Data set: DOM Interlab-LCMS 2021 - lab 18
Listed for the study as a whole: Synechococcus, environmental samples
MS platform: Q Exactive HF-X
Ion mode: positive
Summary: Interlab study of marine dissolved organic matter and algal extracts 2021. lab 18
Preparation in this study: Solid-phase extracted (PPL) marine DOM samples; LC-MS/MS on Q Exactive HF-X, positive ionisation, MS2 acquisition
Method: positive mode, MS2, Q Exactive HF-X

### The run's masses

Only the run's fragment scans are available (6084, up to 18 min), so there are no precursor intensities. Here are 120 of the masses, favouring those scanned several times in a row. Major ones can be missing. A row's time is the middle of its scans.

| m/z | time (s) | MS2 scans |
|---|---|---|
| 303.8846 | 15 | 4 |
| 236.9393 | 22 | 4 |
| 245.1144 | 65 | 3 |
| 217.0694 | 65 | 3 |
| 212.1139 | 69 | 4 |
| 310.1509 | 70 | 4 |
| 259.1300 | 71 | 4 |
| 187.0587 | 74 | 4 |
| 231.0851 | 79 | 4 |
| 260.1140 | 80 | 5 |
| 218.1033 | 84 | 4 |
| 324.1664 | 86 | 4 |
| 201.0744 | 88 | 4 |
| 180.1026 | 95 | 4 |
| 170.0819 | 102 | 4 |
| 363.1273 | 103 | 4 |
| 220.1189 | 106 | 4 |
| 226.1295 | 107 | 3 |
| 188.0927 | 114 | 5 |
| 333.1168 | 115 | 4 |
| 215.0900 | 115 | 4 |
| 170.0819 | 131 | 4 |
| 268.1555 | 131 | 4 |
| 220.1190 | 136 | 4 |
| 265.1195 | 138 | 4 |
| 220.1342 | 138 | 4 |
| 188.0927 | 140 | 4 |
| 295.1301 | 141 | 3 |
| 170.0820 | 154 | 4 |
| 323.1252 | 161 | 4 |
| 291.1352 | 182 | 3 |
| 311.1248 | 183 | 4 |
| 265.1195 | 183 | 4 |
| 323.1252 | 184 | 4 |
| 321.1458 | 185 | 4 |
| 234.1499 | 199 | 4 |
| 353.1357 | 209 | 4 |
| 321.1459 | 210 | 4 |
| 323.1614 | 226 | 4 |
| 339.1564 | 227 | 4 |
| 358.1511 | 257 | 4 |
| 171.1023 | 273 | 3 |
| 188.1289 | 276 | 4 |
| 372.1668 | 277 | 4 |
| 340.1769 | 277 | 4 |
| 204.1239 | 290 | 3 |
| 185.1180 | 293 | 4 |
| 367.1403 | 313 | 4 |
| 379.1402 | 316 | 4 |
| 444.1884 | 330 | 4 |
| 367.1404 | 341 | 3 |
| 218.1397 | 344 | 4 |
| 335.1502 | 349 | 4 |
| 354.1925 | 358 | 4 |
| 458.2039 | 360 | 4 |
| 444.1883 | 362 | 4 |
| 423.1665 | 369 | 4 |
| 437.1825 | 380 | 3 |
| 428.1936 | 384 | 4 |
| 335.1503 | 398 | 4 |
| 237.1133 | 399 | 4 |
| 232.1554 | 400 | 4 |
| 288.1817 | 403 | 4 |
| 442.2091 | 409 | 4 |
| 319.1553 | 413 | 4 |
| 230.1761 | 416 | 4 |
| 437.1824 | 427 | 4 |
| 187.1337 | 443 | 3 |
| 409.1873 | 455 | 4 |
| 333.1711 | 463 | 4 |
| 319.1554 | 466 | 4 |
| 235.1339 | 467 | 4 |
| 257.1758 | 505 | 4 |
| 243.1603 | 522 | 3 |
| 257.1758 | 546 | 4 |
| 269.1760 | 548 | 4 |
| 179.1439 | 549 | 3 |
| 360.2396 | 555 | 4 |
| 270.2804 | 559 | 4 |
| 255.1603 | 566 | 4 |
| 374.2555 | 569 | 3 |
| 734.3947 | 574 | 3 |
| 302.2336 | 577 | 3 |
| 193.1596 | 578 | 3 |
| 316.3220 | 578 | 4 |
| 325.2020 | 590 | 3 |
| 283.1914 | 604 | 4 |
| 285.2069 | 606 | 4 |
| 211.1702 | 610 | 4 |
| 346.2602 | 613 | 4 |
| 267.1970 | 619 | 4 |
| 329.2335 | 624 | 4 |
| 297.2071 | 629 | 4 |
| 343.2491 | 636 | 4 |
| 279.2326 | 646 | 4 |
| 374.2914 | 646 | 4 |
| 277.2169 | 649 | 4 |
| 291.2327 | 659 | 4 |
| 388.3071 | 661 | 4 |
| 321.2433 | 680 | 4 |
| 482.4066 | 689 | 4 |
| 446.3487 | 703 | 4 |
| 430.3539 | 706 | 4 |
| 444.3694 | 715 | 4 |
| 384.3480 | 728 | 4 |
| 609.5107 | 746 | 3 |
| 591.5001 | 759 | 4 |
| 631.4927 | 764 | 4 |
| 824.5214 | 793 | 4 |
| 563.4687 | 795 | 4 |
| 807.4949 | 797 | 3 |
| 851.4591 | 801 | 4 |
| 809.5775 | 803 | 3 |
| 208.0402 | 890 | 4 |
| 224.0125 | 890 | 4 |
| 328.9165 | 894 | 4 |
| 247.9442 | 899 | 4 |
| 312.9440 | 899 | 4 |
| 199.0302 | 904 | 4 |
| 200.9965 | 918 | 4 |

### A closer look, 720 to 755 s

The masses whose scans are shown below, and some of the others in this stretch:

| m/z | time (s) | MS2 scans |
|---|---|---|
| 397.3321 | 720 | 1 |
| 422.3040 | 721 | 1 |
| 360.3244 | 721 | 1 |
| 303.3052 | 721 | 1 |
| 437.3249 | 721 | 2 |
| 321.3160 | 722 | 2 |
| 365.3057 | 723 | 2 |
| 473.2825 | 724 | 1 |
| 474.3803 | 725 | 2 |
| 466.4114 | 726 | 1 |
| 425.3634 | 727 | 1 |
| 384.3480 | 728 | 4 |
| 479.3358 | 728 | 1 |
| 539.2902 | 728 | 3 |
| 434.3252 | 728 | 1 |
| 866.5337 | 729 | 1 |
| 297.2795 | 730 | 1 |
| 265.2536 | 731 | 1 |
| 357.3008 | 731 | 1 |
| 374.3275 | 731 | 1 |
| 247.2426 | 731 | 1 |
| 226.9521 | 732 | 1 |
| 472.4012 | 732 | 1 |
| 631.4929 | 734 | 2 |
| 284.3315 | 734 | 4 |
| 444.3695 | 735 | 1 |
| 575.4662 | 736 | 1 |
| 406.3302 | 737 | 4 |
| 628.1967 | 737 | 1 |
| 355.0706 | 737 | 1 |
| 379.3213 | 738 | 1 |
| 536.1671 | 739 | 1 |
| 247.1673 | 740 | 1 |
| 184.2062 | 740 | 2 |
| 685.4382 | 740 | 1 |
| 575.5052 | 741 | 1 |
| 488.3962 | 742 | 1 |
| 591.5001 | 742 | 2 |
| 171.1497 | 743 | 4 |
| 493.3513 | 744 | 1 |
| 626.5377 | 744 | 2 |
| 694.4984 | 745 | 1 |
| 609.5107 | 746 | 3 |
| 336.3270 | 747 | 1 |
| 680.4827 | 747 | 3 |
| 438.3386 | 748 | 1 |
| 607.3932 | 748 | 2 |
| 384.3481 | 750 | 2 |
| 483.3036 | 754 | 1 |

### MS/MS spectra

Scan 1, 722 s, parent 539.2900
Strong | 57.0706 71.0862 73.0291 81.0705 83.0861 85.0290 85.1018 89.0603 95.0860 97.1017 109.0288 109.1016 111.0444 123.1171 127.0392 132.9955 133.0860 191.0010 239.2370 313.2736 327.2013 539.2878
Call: Tentative composition C25H47O10S+.

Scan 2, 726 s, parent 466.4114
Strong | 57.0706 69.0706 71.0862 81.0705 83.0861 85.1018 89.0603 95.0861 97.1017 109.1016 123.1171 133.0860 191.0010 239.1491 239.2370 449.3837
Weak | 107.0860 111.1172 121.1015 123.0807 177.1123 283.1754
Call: Tentative composition C25H56NO6+. The call may need more than this one scan.

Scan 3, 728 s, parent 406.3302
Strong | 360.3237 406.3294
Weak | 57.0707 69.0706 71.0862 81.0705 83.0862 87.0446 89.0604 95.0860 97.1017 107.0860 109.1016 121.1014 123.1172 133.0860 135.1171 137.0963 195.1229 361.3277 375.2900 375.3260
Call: Ion C23H45NNaO3+, likely [M+Na]+ of C23H45NO3; structure open. This ion alone may not settle the call.

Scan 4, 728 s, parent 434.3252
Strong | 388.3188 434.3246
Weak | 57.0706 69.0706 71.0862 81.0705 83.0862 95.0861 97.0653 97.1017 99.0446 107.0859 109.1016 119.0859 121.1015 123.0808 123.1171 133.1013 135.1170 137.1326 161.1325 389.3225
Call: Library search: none. Formula candidates: C21H44N3O6+, score 0.09. Losses from the precursor: CH2O2 to 388.3188. Small ions: 123.1171 C9H15+, 109.1016 C8H13+, 95.0861 C7H11+, 81.0705 C6H9+, 69.0706 C5H9+.

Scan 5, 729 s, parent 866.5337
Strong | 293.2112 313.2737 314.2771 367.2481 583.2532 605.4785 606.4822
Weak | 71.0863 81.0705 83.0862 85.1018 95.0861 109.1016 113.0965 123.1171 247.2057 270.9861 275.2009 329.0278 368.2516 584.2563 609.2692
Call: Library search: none. Formula: undetermined. Small ions: 109.1016 C8H13+, 95.0861 C7H11+, 85.1018 C6H13+, 81.0705 C6H9+, 71.0863 C5H11+.

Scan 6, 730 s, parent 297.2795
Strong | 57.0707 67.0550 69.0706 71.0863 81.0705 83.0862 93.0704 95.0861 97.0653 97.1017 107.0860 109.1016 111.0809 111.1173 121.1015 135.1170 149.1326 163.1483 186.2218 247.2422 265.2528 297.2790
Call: Ion formula C19H37O2+; adduct and structure open.

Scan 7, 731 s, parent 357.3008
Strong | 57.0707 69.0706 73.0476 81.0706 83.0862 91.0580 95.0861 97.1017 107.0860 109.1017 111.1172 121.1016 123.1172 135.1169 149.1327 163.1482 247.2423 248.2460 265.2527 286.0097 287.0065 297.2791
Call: Fragment formulas: 297.2791 C19H37O2+, 265.2527 C18H33O+, 247.2423 C18H31+, 135.1169 C10H15+, 95.0861 C7H11+, 81.0706 C6H9+. Ion C21H41O4+, likely [M+H]+ of C21H40O4; structure open.

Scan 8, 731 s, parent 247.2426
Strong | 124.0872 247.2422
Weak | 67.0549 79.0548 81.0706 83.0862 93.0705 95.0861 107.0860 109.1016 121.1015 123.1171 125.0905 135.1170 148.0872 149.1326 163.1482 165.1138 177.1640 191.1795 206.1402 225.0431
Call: Ion formula C18H31+; adduct and structure open. Much of the strong signal is not assigned to this ion.

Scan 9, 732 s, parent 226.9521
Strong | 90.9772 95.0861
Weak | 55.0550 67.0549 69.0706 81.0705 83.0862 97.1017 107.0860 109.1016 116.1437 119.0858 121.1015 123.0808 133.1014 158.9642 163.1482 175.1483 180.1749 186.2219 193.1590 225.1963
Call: Likely salt cluster ion. This scan alone may not settle the call.

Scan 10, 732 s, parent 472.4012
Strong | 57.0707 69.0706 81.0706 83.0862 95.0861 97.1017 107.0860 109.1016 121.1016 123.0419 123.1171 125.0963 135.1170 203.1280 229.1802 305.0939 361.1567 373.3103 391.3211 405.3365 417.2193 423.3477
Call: Ion C27H54NO5+, likely [M+NH4]+ of C27H50O5; structure open.

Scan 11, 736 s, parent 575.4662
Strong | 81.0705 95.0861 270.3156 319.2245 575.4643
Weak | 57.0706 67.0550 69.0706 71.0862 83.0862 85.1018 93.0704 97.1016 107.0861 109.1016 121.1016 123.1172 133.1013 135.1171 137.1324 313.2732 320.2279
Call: Ion C34H64NaO5+, likely [M+Na]+ of C34H64O5; structure open.

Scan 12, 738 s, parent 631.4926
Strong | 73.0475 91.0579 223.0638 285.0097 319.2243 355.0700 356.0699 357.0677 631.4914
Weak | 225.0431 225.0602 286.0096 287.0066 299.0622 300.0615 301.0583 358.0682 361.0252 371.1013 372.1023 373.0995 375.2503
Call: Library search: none. Formula: undetermined.

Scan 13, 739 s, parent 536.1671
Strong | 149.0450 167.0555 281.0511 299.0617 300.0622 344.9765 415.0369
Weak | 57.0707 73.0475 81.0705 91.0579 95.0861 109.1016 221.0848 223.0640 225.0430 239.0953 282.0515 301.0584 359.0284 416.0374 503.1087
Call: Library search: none. Formula: undetermined. Small ions: 109.1016 C8H13+, 95.0861 C7H11+, 81.0705 C6H9+, 57.0707 C4H9+.

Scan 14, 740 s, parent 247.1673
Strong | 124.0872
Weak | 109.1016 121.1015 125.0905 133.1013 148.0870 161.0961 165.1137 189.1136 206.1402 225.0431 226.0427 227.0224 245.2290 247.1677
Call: Ion formula C12H19N6+; adduct and structure open. This scan alone may not settle the call.

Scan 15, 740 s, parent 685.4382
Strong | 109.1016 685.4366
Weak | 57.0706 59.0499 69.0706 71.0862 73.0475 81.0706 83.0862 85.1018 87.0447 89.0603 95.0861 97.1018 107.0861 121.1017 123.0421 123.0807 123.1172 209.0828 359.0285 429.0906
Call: [M+Na]+ of C42H63O4P, probably Tris(2,4-di-tert-butylphenyl)phosphate, CC(C)(C)c1ccc(OP(=O)(Oc2ccc(C(C)(C)C)cc2C(C)(C)C)Oc2ccc(C(C)(C)C)cc2C(C)(C)C)c(C(C)(C)C)c1. Likely class: Organic phosphoric acids and derivatives. This ion alone may not settle the call.

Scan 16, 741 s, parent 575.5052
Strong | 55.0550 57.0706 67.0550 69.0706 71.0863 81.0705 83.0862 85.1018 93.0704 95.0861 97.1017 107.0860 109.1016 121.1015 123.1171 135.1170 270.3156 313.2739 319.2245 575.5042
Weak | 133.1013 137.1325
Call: Ion C37H67O4+, likely [M+H-H2O]+ of C37H68O5; structure open.

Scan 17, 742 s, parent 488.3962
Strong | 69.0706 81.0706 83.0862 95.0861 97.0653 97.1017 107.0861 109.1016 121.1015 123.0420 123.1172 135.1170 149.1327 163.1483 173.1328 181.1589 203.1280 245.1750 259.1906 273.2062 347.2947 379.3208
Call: Assigned product ions: 259.1906 C14H27O4+, 245.1750 C13H25O4+, 163.1483 C12H19+, 121.1015 C9H13+, 109.1016 C8H13+, 95.0861 C7H11+. Ion C27H54NO6+, likely [M+NH4]+ of C27H50O6; structure open.

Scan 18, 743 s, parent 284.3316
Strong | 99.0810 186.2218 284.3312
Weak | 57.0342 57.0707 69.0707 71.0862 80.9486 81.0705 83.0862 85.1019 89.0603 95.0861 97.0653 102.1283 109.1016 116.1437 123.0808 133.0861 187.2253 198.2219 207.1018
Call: Fragment formulas: 186.2218 C12H28N+, 116.1437 C7H18N+. Tentative composition C19H42N+.

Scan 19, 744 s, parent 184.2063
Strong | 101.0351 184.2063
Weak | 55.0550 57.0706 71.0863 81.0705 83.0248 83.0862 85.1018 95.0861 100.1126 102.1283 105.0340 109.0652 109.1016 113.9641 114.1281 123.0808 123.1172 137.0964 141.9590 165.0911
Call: Peaks explained: 102.1283 C6H16N+, 100.1126 C6H14N+, 95.0861 C7H11+, 57.0706 C4H9+. Tentative composition C12H26N+.

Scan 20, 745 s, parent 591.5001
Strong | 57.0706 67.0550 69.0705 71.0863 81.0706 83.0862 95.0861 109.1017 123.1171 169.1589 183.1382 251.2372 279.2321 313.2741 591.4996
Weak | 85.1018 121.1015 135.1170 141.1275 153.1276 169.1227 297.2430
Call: Tentative composition C37H67O5+.

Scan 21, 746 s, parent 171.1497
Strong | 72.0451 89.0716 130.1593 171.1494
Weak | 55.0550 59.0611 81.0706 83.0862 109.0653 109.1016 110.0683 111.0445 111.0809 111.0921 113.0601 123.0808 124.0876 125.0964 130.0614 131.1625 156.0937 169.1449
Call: Assigned ions: 111.0921 C6H11N2+, 111.0809 C7H11O+, 89.0716 C3H9N2O+, 83.0862 C6H11+, 72.0451 C3H6NO+. Ion C9H19N2O+, likely [M+H]+ of C9H18N2O; structure open.

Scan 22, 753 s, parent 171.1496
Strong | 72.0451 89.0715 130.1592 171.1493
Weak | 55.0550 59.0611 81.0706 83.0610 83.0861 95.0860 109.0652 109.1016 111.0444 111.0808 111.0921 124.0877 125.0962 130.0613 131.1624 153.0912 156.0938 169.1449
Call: Fragment formulas: 111.0921 C6H11N2+, 111.0808 C7H11O+, 89.0715 C3H9N2O+, 83.0861 C6H11+, 72.0451 C3H6NO+. Ion C9H19N2O+, likely [M+H]+ of C9H18N2O; structure open.

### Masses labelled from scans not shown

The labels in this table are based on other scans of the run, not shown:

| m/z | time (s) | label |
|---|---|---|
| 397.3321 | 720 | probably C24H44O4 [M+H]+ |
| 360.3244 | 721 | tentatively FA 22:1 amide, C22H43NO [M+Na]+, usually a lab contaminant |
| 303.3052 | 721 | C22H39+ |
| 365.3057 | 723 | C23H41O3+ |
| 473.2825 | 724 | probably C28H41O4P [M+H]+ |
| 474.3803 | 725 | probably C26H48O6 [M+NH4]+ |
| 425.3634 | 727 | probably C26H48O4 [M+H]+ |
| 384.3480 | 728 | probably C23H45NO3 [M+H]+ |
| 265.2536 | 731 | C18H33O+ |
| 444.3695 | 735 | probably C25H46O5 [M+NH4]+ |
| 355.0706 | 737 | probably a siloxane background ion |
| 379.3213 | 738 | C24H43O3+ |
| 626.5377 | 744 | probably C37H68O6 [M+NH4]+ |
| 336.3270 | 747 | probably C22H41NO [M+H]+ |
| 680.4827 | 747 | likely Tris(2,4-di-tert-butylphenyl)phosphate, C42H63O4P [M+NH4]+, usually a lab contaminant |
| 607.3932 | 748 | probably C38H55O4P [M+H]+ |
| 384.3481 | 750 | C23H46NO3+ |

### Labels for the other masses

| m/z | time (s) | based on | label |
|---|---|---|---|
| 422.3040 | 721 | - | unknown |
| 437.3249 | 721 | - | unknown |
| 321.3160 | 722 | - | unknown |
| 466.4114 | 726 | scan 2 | tentatively C25H56NO6+ |
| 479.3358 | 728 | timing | probably [M+Na]+ of the molecule that gives 474.3803 (C26H48O6) |
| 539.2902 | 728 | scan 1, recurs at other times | tentatively C25H47O10S+ (perhaps background, or a peak's tail) |
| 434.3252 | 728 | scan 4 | unknown |
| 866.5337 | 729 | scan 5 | unknown |
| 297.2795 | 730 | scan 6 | C19H37O2+ |
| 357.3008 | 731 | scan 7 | probably C21H40O4 [M+H]+ |
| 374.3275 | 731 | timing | probably [M+NH4]+ of the molecule that gives 357.3008 (C21H40O4) |
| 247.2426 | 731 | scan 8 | probably C18H31+ (the spectrum may be mixed) |
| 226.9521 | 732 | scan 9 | probably a salt cluster ion |
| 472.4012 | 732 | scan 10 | probably C27H50O5 [M+NH4]+ |
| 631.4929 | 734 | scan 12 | unknown |
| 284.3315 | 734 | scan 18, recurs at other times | tentatively C19H42N+ (perhaps background, or a peak's tail) |
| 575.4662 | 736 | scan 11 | probably C34H64O5 [M+Na]+ |
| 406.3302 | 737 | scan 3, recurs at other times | probably C23H45NO3 [M+Na]+ (perhaps background, or a peak's tail) |
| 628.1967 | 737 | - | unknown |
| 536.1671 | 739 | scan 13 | unknown |
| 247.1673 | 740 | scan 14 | probably C12H19N6+ |
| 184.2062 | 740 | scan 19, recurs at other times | tentatively C12H26N+ (perhaps background, or a peak's tail) |
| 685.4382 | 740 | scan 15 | likely Tris(2,4-di-tert-butylphenyl)phosphate, C42H63O4P [M+Na]+, usually a lab contaminant |
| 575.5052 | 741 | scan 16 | probably C37H68O5 [M+H-H2O]+ |
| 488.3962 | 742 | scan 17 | probably C27H50O6 [M+NH4]+ |
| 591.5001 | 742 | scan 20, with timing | probably [M+H-H2O]+ of the molecule that gives 626.5377 (C37H68O6) |
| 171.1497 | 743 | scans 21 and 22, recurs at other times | probably C9H18N2O [M+H]+ (perhaps background, or a peak's tail) |
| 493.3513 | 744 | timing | probably [M+Na]+ of the molecule that gives 488.3962 (C27H50O6) |
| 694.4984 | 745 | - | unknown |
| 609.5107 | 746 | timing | probably [M+H]+ of the molecule that gives 626.5377 (C37H68O6) |
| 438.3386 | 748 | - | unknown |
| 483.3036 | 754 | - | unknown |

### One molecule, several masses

- At 725 s, 2 masses probably come from one molecule, C26H48O6: 474.3803 [M+NH4]+ and 479.3358 [M+Na]+.
- At 731 s, 2 masses probably come from one molecule, C21H40O4: 357.3008 [M+H]+ and 374.3275 [M+NH4]+.
- At 742 s, 2 masses probably come from one molecule, C27H50O6: 488.3962 [M+NH4]+ and 493.3513 [M+Na]+.
- At 744 s, 3 masses probably come from one molecule, C37H68O6: 626.5377 [M+NH4]+, 609.5107 [M+H]+ and 591.5001 [M+H-H2O]+.